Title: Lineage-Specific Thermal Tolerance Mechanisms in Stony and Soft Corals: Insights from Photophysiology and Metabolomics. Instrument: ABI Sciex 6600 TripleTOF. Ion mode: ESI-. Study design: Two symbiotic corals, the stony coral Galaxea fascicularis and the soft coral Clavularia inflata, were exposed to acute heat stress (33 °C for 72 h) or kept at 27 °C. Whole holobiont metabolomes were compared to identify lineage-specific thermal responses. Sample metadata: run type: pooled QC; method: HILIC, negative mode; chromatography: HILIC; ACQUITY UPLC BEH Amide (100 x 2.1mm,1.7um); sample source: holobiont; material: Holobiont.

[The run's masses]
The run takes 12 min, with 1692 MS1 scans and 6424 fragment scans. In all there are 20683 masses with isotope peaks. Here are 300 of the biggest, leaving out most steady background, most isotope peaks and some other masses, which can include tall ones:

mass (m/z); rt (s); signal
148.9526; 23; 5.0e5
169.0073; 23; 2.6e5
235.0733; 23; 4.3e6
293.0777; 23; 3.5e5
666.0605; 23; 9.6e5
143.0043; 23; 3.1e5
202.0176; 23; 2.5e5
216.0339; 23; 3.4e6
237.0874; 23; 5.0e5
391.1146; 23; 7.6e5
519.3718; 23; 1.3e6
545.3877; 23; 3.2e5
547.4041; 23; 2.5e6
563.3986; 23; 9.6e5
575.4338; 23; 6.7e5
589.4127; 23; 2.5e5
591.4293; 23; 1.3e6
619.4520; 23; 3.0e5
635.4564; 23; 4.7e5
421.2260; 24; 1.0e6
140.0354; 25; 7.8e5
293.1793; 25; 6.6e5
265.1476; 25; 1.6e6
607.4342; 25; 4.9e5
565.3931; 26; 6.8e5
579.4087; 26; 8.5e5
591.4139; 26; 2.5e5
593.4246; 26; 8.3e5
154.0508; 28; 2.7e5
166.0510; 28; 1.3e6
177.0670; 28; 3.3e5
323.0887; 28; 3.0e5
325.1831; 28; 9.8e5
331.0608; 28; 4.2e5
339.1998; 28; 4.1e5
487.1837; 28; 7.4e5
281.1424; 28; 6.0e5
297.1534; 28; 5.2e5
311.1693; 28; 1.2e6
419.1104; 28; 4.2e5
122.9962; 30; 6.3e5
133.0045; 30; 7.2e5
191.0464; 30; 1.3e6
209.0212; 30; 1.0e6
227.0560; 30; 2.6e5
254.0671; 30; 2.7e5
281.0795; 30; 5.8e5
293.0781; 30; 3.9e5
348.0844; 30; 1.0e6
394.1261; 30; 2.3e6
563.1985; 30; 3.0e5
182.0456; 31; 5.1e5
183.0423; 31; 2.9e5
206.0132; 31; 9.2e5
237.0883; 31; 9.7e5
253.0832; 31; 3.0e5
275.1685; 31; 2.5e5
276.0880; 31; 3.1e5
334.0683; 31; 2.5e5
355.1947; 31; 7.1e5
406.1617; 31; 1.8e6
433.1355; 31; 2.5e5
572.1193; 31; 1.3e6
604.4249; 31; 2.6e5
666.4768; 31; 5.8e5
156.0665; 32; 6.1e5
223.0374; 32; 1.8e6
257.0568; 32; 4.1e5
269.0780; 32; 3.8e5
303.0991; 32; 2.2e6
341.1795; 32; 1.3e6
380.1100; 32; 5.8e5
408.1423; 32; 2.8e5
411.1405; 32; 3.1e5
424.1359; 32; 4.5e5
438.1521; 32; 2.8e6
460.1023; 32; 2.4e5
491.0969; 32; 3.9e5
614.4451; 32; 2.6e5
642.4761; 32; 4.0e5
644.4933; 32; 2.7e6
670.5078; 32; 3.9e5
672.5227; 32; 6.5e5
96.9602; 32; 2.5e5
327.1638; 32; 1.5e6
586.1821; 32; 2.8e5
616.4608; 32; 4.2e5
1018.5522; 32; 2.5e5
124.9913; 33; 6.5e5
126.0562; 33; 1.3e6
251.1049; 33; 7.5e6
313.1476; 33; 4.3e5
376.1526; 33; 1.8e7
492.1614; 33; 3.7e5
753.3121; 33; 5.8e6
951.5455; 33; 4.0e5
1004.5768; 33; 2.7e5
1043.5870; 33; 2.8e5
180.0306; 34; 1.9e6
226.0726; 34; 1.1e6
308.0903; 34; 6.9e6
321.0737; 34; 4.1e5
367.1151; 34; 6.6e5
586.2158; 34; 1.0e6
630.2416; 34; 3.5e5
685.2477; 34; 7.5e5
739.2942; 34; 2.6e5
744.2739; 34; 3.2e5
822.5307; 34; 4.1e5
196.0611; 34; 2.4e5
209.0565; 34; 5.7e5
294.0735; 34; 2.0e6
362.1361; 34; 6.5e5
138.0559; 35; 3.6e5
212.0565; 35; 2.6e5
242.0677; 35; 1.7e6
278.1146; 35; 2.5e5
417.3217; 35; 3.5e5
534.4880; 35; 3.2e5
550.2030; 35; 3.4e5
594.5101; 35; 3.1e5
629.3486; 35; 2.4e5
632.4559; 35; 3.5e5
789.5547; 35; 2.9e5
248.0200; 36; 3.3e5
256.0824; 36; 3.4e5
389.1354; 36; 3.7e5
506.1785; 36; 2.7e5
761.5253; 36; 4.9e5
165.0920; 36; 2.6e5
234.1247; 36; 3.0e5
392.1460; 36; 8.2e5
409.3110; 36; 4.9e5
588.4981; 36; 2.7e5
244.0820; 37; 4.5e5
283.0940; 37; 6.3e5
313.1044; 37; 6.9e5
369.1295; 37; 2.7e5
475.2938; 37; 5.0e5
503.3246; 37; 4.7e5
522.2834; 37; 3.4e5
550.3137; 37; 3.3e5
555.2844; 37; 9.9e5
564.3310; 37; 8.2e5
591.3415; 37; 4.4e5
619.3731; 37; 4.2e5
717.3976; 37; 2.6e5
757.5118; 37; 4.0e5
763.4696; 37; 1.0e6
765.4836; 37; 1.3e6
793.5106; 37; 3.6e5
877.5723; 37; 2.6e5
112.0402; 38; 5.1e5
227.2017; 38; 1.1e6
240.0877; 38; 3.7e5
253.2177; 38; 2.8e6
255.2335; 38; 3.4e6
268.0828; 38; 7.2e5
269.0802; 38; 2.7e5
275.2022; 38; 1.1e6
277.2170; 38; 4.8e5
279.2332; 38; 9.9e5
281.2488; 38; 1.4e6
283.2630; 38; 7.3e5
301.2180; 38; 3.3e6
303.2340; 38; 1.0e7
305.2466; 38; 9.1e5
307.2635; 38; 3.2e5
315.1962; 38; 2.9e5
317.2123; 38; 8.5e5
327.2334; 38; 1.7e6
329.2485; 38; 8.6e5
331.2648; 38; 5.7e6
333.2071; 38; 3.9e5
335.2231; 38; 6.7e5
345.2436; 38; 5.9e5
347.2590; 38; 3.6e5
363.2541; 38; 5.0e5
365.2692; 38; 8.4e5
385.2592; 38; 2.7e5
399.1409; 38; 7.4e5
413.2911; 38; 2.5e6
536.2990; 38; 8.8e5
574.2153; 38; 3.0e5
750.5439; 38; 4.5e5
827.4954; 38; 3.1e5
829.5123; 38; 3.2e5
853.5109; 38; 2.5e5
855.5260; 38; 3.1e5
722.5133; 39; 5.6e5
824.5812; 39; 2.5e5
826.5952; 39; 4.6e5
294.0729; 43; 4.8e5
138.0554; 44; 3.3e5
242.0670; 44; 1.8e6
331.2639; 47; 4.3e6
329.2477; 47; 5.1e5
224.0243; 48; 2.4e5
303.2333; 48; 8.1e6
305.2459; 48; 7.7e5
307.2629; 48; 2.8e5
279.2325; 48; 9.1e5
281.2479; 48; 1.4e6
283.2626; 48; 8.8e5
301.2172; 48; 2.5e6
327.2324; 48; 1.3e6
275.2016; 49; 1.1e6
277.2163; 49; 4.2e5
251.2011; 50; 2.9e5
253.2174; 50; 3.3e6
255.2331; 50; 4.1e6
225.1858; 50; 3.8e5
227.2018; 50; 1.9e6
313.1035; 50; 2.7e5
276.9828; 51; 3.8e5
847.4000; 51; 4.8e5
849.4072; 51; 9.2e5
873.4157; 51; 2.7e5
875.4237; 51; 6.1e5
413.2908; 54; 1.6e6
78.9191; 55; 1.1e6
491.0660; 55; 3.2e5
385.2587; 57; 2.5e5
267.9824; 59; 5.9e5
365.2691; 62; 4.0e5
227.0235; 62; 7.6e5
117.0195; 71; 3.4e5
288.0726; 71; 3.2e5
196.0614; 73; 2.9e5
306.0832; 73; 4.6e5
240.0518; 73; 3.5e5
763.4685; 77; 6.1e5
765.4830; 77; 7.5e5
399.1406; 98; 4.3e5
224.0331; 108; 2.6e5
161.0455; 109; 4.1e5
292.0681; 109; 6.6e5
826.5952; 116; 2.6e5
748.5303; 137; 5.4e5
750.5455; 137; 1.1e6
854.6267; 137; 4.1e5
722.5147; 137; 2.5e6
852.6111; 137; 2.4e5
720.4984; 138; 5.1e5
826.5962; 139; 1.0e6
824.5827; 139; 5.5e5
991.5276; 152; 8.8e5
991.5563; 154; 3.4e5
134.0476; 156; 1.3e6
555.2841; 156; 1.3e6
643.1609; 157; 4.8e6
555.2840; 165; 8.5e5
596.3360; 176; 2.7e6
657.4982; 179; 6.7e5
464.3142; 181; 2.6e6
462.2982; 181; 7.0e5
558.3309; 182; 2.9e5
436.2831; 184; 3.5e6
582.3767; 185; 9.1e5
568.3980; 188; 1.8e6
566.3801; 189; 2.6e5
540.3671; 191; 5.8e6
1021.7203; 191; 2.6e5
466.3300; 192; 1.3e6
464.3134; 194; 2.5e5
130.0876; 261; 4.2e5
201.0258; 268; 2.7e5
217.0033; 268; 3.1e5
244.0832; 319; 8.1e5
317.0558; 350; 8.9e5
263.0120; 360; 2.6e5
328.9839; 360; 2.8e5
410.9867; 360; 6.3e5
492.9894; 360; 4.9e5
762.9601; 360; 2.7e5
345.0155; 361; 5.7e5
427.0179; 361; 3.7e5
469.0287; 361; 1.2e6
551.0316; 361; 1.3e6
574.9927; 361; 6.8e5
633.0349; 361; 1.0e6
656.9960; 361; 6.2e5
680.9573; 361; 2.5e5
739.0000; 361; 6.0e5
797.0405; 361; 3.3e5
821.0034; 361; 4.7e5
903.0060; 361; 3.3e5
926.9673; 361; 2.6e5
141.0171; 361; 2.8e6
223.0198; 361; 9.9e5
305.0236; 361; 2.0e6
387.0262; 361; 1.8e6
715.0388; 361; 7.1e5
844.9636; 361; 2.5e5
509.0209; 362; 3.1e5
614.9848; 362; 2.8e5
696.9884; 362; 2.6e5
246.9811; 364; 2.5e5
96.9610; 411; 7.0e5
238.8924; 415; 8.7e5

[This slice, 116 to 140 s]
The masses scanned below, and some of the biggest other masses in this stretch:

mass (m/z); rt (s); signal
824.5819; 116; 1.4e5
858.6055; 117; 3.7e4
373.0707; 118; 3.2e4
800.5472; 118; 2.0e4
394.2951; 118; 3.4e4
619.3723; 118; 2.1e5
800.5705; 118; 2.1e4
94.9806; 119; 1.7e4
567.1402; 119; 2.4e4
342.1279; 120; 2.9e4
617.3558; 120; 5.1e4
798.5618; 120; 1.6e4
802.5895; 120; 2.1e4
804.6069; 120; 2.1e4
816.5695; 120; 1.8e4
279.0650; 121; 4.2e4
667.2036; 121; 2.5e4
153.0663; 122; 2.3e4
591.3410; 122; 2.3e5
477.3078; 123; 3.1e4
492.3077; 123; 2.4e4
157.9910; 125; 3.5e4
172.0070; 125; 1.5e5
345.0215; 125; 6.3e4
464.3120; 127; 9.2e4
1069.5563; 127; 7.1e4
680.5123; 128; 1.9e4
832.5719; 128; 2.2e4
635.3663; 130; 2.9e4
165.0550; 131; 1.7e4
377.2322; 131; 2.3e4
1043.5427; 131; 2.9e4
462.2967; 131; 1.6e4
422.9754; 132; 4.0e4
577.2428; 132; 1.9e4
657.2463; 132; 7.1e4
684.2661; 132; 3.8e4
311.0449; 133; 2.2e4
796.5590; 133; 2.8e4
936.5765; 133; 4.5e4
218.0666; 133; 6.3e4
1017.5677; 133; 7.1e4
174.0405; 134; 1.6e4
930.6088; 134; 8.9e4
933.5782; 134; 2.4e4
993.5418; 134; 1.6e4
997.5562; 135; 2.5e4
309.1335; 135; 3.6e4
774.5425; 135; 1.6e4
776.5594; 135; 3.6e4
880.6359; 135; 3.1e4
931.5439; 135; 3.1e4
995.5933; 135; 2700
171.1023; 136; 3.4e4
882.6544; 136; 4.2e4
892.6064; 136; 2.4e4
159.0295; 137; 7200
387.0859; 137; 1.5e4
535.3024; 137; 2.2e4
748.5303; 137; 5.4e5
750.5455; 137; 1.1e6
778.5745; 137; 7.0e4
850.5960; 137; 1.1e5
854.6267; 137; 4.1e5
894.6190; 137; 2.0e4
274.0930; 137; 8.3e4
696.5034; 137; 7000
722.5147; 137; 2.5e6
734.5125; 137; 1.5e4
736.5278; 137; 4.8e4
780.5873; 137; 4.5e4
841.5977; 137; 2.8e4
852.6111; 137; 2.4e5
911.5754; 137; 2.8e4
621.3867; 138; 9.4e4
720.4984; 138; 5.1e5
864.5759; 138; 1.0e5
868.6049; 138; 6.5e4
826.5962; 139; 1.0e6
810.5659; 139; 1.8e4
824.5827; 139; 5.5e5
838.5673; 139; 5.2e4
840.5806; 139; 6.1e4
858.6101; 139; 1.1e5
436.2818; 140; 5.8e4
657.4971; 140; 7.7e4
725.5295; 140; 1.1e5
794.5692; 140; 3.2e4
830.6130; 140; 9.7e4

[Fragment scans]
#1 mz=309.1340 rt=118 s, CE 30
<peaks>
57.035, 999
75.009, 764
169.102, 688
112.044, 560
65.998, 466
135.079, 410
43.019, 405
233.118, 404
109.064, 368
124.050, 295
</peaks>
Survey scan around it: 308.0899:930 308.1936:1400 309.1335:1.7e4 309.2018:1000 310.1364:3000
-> Ion formula probably C16H21O6-. (p = 0.84).
Candidates for C15H20O4 [M+HCOO]-, with the chance of each: C=C1C(=O)OC2CC(C)C(C(O)CC(C)=O)=CCC12 12% | not listed 88%

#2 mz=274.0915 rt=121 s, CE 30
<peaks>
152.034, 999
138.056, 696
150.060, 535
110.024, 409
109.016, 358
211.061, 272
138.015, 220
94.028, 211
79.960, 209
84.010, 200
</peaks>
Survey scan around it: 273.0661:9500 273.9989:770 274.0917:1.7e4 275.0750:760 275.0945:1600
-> Mass differences fit C6H12O6 to 94.028. Low-mass fragments fit 84.010 C3H2NO2-.

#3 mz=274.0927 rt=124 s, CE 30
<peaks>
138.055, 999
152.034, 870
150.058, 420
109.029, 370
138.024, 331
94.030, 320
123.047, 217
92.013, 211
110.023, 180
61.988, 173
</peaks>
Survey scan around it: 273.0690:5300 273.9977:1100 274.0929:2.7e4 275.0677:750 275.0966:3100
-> Mass differences fit C6H12O6 to 94.030.

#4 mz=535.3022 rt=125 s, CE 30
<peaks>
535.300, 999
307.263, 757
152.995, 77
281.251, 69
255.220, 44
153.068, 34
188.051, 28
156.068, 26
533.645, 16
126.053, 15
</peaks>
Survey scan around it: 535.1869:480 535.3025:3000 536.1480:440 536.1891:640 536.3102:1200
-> Level 3: LPG 20:2 | C26H49O9P | [M-H]-. The chain is known only by its carbons and double bonds.

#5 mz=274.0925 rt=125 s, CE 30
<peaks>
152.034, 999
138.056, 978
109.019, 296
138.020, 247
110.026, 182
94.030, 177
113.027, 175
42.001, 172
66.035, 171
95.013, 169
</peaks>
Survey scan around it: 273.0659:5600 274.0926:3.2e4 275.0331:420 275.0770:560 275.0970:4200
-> Mass differences fit C6H12O6 to 94.030. Low-mass fragments fit 66.035 C4H4N-. Ranked ion formulas (unconfirmed): C11H16NO7- 0.89.

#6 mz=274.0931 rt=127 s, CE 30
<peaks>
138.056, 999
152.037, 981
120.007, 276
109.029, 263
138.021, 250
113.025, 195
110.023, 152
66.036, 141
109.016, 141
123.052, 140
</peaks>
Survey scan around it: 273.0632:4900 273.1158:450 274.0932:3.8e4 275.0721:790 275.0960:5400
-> Low-mass fragments fit 113.025 C5H5O3-, 66.036 C4H4N-. Possible markers: 113.025 (hexuronic acid or hexose fragment).

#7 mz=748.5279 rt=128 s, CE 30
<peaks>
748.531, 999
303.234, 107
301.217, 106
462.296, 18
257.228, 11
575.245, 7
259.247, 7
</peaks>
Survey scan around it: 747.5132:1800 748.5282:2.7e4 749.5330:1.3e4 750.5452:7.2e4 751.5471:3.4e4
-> Ion C43H75NO7P-, likely [M-H]- of C43H76NO7P; structure open. (p = 0.99) Likely class: Glycerophospholipids.

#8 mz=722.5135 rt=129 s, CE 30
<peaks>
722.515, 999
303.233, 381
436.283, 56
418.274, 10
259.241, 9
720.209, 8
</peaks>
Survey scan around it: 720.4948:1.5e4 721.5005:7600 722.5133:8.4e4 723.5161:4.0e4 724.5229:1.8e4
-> Ion C41H73NO7P-, likely [M-H]- of C41H74NO7P; structure open. (p = 0.98) Likely class: Glycerophospholipids.

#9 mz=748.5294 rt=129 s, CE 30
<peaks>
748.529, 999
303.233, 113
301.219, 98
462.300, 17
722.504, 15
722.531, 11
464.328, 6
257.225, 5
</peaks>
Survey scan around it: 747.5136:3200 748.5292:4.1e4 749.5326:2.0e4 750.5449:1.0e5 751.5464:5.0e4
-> Ion C43H75NO7P-, likely [M-H]- of C43H76NO7P; structure open. (p = 0.98) Likely class: Glycerophospholipids.

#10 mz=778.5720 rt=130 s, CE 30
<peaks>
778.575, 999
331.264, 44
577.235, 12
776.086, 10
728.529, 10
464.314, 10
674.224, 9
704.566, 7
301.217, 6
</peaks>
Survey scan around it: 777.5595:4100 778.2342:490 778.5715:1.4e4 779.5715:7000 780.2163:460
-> Mass differences fit C2H2O3 to 704.566. Ion C45H81NO7P-, likely [M-H]- of C45H82NO7P; structure open. (p = 0.86) Likely class: Glycerophospholipids. This scan alone may not settle the call.

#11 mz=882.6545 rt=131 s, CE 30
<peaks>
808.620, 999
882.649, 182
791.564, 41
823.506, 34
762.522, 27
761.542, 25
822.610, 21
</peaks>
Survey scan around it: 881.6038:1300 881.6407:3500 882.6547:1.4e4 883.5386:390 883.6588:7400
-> Ion C50H93NO9P-, likely [M+CH3COO]- of C48H90NO7P; structure open. (p = 0.77) Likely class: Glycerophospholipids. This scan alone may not settle the call.

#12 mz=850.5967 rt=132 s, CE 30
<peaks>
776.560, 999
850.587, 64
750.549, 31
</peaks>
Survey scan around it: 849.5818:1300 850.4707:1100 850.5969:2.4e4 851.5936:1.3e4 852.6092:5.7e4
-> Ion formula C48H85NO9P-; adduct and structure open. (p = 0.96) Likely class: Glycerophospholipids. This scan alone may not settle the call.

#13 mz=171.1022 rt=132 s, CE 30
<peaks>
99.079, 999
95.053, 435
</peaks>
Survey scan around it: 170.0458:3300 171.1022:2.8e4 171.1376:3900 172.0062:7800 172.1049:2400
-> Ion formula C9H15O3-; adduct and structure open. This scan alone may not settle the call. Some main peaks are unassigned, so the spectrum may be mixed.

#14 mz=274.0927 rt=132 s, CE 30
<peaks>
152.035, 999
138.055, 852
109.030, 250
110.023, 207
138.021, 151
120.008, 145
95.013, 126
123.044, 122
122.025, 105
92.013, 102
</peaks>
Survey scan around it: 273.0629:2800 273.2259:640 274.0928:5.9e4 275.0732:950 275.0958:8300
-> Ranked ion formulas (unconfirmed): C11H16NO7- 0.88. If right, neutral C11H17NO7, [M-H]-.

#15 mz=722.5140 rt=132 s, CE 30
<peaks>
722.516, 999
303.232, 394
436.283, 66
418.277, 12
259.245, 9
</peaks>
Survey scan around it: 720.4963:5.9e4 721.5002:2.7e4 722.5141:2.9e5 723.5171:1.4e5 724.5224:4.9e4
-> Ion C41H73NO7P-, likely [M-H]- of C41H74NO7P; structure open. (p = 0.99) Likely class: Glycerophospholipids.

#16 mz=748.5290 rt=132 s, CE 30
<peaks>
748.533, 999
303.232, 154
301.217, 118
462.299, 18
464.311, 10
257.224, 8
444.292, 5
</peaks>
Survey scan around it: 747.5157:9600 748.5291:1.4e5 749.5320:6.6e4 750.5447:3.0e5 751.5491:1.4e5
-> Ion C43H75NO7P-, likely [M-H]- of C43H76NO7P; structure open. (p = 0.99) Likely class: Glycerophospholipids.

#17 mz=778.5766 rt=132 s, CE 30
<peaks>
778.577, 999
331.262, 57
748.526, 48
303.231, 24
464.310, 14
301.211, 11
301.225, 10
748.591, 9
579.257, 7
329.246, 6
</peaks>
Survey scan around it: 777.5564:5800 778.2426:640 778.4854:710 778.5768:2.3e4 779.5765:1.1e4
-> Ion formula C45H81NO7P-; adduct and structure open. (p = 0.93) Likely class: Glycerophospholipids.

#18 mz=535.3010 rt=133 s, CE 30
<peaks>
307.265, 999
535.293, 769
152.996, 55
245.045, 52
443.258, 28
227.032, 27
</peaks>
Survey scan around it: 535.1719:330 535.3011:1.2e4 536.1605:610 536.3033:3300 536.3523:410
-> Level 3: LPG 20:2 | C26H49O9P | [M-H]-.

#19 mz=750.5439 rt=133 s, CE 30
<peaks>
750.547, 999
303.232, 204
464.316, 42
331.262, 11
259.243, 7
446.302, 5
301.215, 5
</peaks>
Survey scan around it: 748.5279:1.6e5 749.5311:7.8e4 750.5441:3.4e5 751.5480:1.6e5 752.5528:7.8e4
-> Ion C43H77NO7P-, likely [M-H]- of C43H78NO7P; structure open. (p = 0.98) Likely class: Glycerophospholipids.

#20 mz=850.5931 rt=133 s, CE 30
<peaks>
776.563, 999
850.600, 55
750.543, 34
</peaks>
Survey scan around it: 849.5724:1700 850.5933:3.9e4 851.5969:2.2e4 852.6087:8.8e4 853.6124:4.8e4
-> Ion formula C48H85NO9P-; adduct and structure open. This scan alone may not settle the call.

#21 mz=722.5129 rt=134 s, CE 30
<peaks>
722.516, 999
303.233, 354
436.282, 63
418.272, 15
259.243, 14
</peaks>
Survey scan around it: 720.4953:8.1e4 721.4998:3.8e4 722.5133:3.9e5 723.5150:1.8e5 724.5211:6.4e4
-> Ion C41H73NO7P-, likely [M-H]- of C41H74NO7P; structure open. (p = 0.99) Likely class: Glycerophospholipids.

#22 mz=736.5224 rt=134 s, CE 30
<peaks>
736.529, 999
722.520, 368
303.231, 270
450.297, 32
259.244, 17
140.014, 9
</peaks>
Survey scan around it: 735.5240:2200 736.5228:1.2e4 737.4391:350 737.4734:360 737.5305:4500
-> Ion formula C42H75NO7P-; adduct and structure open.

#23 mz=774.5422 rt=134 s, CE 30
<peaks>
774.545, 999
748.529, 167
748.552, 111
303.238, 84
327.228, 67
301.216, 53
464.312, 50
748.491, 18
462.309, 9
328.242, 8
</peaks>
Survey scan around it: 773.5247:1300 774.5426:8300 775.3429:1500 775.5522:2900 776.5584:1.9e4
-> Ion C45H77NO7P-, likely [M-H]- of C45H78NO7P; structure open. (p = 0.92) Likely class: Glycerophospholipids. This scan alone may not settle the call.

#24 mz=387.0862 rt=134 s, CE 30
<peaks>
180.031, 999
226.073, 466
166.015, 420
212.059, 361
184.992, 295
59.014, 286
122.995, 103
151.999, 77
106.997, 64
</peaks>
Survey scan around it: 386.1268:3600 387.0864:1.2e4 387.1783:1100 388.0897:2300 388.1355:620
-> Low-mass fragments fit 59.014 C2H3O2-. Ranked ion formulas (unconfirmed): C15H19N2O8S- 0.36.

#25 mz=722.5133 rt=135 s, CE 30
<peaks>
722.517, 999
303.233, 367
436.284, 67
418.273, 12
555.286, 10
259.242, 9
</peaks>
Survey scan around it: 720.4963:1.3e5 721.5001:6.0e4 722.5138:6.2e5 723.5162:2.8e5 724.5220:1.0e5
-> Ion C41H73NO7P-, likely [M-H]- of C41H74NO7P; structure open. (p = 0.98) Likely class: Glycerophospholipids.

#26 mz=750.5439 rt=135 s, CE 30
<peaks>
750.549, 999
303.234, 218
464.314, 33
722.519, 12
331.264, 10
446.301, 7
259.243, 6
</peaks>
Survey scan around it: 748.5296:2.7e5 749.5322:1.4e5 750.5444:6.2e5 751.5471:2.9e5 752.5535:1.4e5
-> Ion C43H77NO7P-, likely [M-H]- of C43H78NO7P; structure open. (p = 0.98) Likely class: Glycerophospholipids.

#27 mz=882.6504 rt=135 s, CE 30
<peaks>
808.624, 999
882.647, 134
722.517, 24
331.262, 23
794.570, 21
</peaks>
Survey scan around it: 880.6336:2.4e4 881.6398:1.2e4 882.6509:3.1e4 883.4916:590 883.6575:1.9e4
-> Ion C50H93NO9P-, likely [M+CH3COO]- of C48H90NO7P; structure open. (p = 0.82) Likely class: Glycerophospholipids.

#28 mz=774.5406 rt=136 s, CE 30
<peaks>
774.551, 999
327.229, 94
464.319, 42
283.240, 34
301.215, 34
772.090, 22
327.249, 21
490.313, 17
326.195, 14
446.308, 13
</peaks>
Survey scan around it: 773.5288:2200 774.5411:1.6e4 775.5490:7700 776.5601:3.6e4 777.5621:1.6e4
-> Ion C45H77NO7P-, likely [M-H]- of C45H78NO7P; structure open. (p = 0.89) Likely class: Glycerophospholipids. This scan alone may not settle the call.

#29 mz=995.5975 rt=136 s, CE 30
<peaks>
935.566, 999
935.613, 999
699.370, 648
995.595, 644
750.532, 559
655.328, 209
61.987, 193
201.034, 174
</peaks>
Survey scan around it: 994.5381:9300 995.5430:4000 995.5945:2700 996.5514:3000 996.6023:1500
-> Ion formula probably C53H88O15P-. This ion alone may not settle the call. (p = 0.69) The spectrum may be mixed.

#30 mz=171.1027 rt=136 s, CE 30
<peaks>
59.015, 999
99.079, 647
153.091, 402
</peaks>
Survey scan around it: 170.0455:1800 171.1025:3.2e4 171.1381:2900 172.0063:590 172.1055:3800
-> Mass differences fit H2O to 153.091. Ion C9H15O3-, likely [M-H]- of C9H16O3; structure open. (p = 0.92).
Candidates for C9H16O3 [M-H]-, with the chance of each: 4-n-valeryl butyric acid, CCCCC(=O)CCCC(=O)O 44% | 6,6-dimethyl-5-oxoheptanoic acid, CC(C)(C)C(=O)CCCC(=O)O 10% | 6-methyl-5-oxooctanoic acid, CCC(C)C(=O)CCCC(=O)O 6% | not listed 40%

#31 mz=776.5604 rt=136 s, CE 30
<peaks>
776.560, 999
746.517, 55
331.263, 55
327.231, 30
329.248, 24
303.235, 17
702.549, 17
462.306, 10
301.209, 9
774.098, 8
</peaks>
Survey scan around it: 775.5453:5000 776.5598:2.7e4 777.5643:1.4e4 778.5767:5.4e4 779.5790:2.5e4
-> Comes out with scan 12, which has this ion among its fragments, so it may be a piece formed before the scan. From this scan alone: Ion C45H79NO7P-, likely [M-H]- of C45H80NO7P; structure open. (p = 0.90) Likely class: Glycerophospholipids.

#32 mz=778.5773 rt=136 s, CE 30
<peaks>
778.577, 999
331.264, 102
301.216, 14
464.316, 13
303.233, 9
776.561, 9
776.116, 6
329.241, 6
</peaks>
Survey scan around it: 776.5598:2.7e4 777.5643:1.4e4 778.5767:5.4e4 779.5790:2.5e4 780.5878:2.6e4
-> [M-H]- of PE O-40:5, C45H82NO7P. (p = 0.93)

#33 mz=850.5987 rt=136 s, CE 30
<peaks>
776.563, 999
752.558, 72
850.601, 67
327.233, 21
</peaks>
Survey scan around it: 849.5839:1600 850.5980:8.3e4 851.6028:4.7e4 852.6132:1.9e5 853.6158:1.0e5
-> Ion formula probably C48H85NO9P-.

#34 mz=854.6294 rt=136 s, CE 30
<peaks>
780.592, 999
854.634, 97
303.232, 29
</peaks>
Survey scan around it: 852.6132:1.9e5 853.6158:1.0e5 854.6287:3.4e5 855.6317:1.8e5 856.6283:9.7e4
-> Ion C48H89NO9P-, likely [M+CH3COO]- of C46H86NO7P; structure open. (p = 0.84) Likely class: Glycerophospholipids.

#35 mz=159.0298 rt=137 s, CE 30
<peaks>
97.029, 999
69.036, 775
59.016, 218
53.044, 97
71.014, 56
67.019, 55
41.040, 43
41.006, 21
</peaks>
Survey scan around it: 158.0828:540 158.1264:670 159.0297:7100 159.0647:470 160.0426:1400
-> Ion formula C6H7O5-; adduct and structure open. (p = 1.00)

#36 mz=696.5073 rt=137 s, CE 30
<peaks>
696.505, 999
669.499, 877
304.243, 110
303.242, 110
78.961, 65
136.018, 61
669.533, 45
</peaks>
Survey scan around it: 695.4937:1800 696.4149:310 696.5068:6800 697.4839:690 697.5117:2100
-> Mass differences fit HCN to 669.499. Ranked ion formulas (unconfirmed): C39H70NO9- 0.61. If right, neutral C39H71NO9, [M-H]-.

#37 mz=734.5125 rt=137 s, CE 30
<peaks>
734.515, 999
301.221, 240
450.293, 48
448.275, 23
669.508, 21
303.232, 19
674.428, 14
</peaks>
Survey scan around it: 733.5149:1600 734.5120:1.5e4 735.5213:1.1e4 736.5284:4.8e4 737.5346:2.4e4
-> Ion formula C42H73NO7P-; adduct and structure open.

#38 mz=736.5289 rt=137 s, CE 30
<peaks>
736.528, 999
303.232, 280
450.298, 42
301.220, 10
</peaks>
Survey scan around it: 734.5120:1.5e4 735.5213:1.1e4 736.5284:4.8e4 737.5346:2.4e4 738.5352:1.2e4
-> Ion formula probably C42H75NO7P-.

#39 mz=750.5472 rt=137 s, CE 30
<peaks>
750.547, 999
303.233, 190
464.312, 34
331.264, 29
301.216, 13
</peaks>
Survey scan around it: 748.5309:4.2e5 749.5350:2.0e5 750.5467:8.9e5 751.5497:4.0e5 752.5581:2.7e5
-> [M-H]- of PE O-38:5, C43H78NO7P. (p = 0.91)

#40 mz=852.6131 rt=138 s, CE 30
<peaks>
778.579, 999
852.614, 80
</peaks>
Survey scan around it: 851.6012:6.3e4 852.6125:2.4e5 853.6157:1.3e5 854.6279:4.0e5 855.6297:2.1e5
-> Ion formula probably C48H87NO9P-.

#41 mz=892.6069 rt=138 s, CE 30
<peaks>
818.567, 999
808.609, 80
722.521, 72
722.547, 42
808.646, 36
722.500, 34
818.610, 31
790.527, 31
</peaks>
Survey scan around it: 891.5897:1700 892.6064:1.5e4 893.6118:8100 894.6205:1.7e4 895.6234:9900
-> Ion formula probably C50H87NO10P-. (p = 0.54)

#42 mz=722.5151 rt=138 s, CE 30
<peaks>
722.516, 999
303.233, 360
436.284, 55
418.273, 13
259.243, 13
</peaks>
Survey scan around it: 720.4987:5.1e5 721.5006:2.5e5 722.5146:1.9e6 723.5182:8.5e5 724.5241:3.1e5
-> Ion C41H73NO7P-, likely [M-H]- of C41H74NO7P; structure open. (p = 0.99) Likely class: Glycerophospholipids.

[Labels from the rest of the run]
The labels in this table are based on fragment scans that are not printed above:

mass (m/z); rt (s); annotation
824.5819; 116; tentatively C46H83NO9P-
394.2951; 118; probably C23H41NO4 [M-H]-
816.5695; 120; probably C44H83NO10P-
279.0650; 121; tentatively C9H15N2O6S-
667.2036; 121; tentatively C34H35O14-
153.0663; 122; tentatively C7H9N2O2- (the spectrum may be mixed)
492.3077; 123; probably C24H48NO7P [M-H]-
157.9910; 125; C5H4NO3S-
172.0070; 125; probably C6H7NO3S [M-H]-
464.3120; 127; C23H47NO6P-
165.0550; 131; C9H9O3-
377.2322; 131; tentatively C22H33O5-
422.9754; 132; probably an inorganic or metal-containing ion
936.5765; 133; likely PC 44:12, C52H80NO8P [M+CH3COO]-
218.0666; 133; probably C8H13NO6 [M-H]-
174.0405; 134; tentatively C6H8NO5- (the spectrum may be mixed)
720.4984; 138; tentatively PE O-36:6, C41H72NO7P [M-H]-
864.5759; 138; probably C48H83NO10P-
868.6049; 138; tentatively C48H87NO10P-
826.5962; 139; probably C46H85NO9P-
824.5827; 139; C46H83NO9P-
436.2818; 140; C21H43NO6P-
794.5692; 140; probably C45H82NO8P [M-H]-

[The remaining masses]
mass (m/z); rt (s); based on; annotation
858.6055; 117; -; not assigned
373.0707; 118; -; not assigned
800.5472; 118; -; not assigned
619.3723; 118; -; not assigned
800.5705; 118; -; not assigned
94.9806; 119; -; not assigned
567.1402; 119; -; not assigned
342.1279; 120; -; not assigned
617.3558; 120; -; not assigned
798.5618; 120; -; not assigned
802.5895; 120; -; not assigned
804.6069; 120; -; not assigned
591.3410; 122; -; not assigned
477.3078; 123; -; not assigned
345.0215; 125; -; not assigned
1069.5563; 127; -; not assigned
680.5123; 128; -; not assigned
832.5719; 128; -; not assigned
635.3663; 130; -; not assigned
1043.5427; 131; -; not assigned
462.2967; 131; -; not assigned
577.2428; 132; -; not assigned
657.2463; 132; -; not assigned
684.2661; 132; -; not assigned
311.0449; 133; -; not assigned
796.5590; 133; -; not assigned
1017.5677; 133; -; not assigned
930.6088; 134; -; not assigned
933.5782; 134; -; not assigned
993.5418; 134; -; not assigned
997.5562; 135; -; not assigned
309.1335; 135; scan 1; tentatively C16H21O6-
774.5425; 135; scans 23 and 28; probably C45H78NO7P [M-H]-
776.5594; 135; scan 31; probably C45H80NO7P [M-H]-
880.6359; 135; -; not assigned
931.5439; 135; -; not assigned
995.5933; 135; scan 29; tentatively C53H88O15P- (the spectrum may be mixed)
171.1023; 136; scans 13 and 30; probably C9H16O3 [M-H]-
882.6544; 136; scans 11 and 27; probably C48H90NO7P [M+CH3COO]-
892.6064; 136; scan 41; tentatively C50H87NO10P-
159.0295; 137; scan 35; C6H7O5-
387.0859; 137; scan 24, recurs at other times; not assigned (perhaps background, or a peak's tail)
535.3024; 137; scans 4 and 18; LPG 20:2, C26H49O9P [M-H]-
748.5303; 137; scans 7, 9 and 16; probably C43H76NO7P [M-H]-
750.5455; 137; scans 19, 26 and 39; PE O-38:5, C43H78NO7P [M-H]-
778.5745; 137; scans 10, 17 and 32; PE O-40:5, C45H82NO7P [M-H]-
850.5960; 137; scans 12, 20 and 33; probably C48H85NO9P-
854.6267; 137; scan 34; probably C46H86NO7P [M+CH3COO]-
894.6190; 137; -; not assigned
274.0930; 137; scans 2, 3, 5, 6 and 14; not assigned
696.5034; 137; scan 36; not assigned
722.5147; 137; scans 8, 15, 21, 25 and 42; probably C41H74NO7P [M-H]-
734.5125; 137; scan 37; probably C42H73NO7P-
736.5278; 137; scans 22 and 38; probably C42H75NO7P-
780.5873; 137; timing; probably an in-source fragment of the molecule that gives 854.6267 (C46H86NO7P)
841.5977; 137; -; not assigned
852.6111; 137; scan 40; tentatively C48H87NO9P-
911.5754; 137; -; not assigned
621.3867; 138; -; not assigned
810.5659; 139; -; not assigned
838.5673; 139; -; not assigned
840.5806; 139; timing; probably [M+HCOO]- of the molecule that gives 794.5692 (C45H82NO8P)
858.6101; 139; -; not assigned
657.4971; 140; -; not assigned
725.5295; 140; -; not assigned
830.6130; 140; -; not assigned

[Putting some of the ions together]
- At 137 s, 2 masses probably come from one molecule, C46H86NO7P: 854.6267 [M+CH3COO]- and 780.5873 fragment.
- At 140 s, 2 masses probably come from one molecule, C45H82NO8P: 794.5692 [M-H]- and 840.5806 [M+HCOO]-.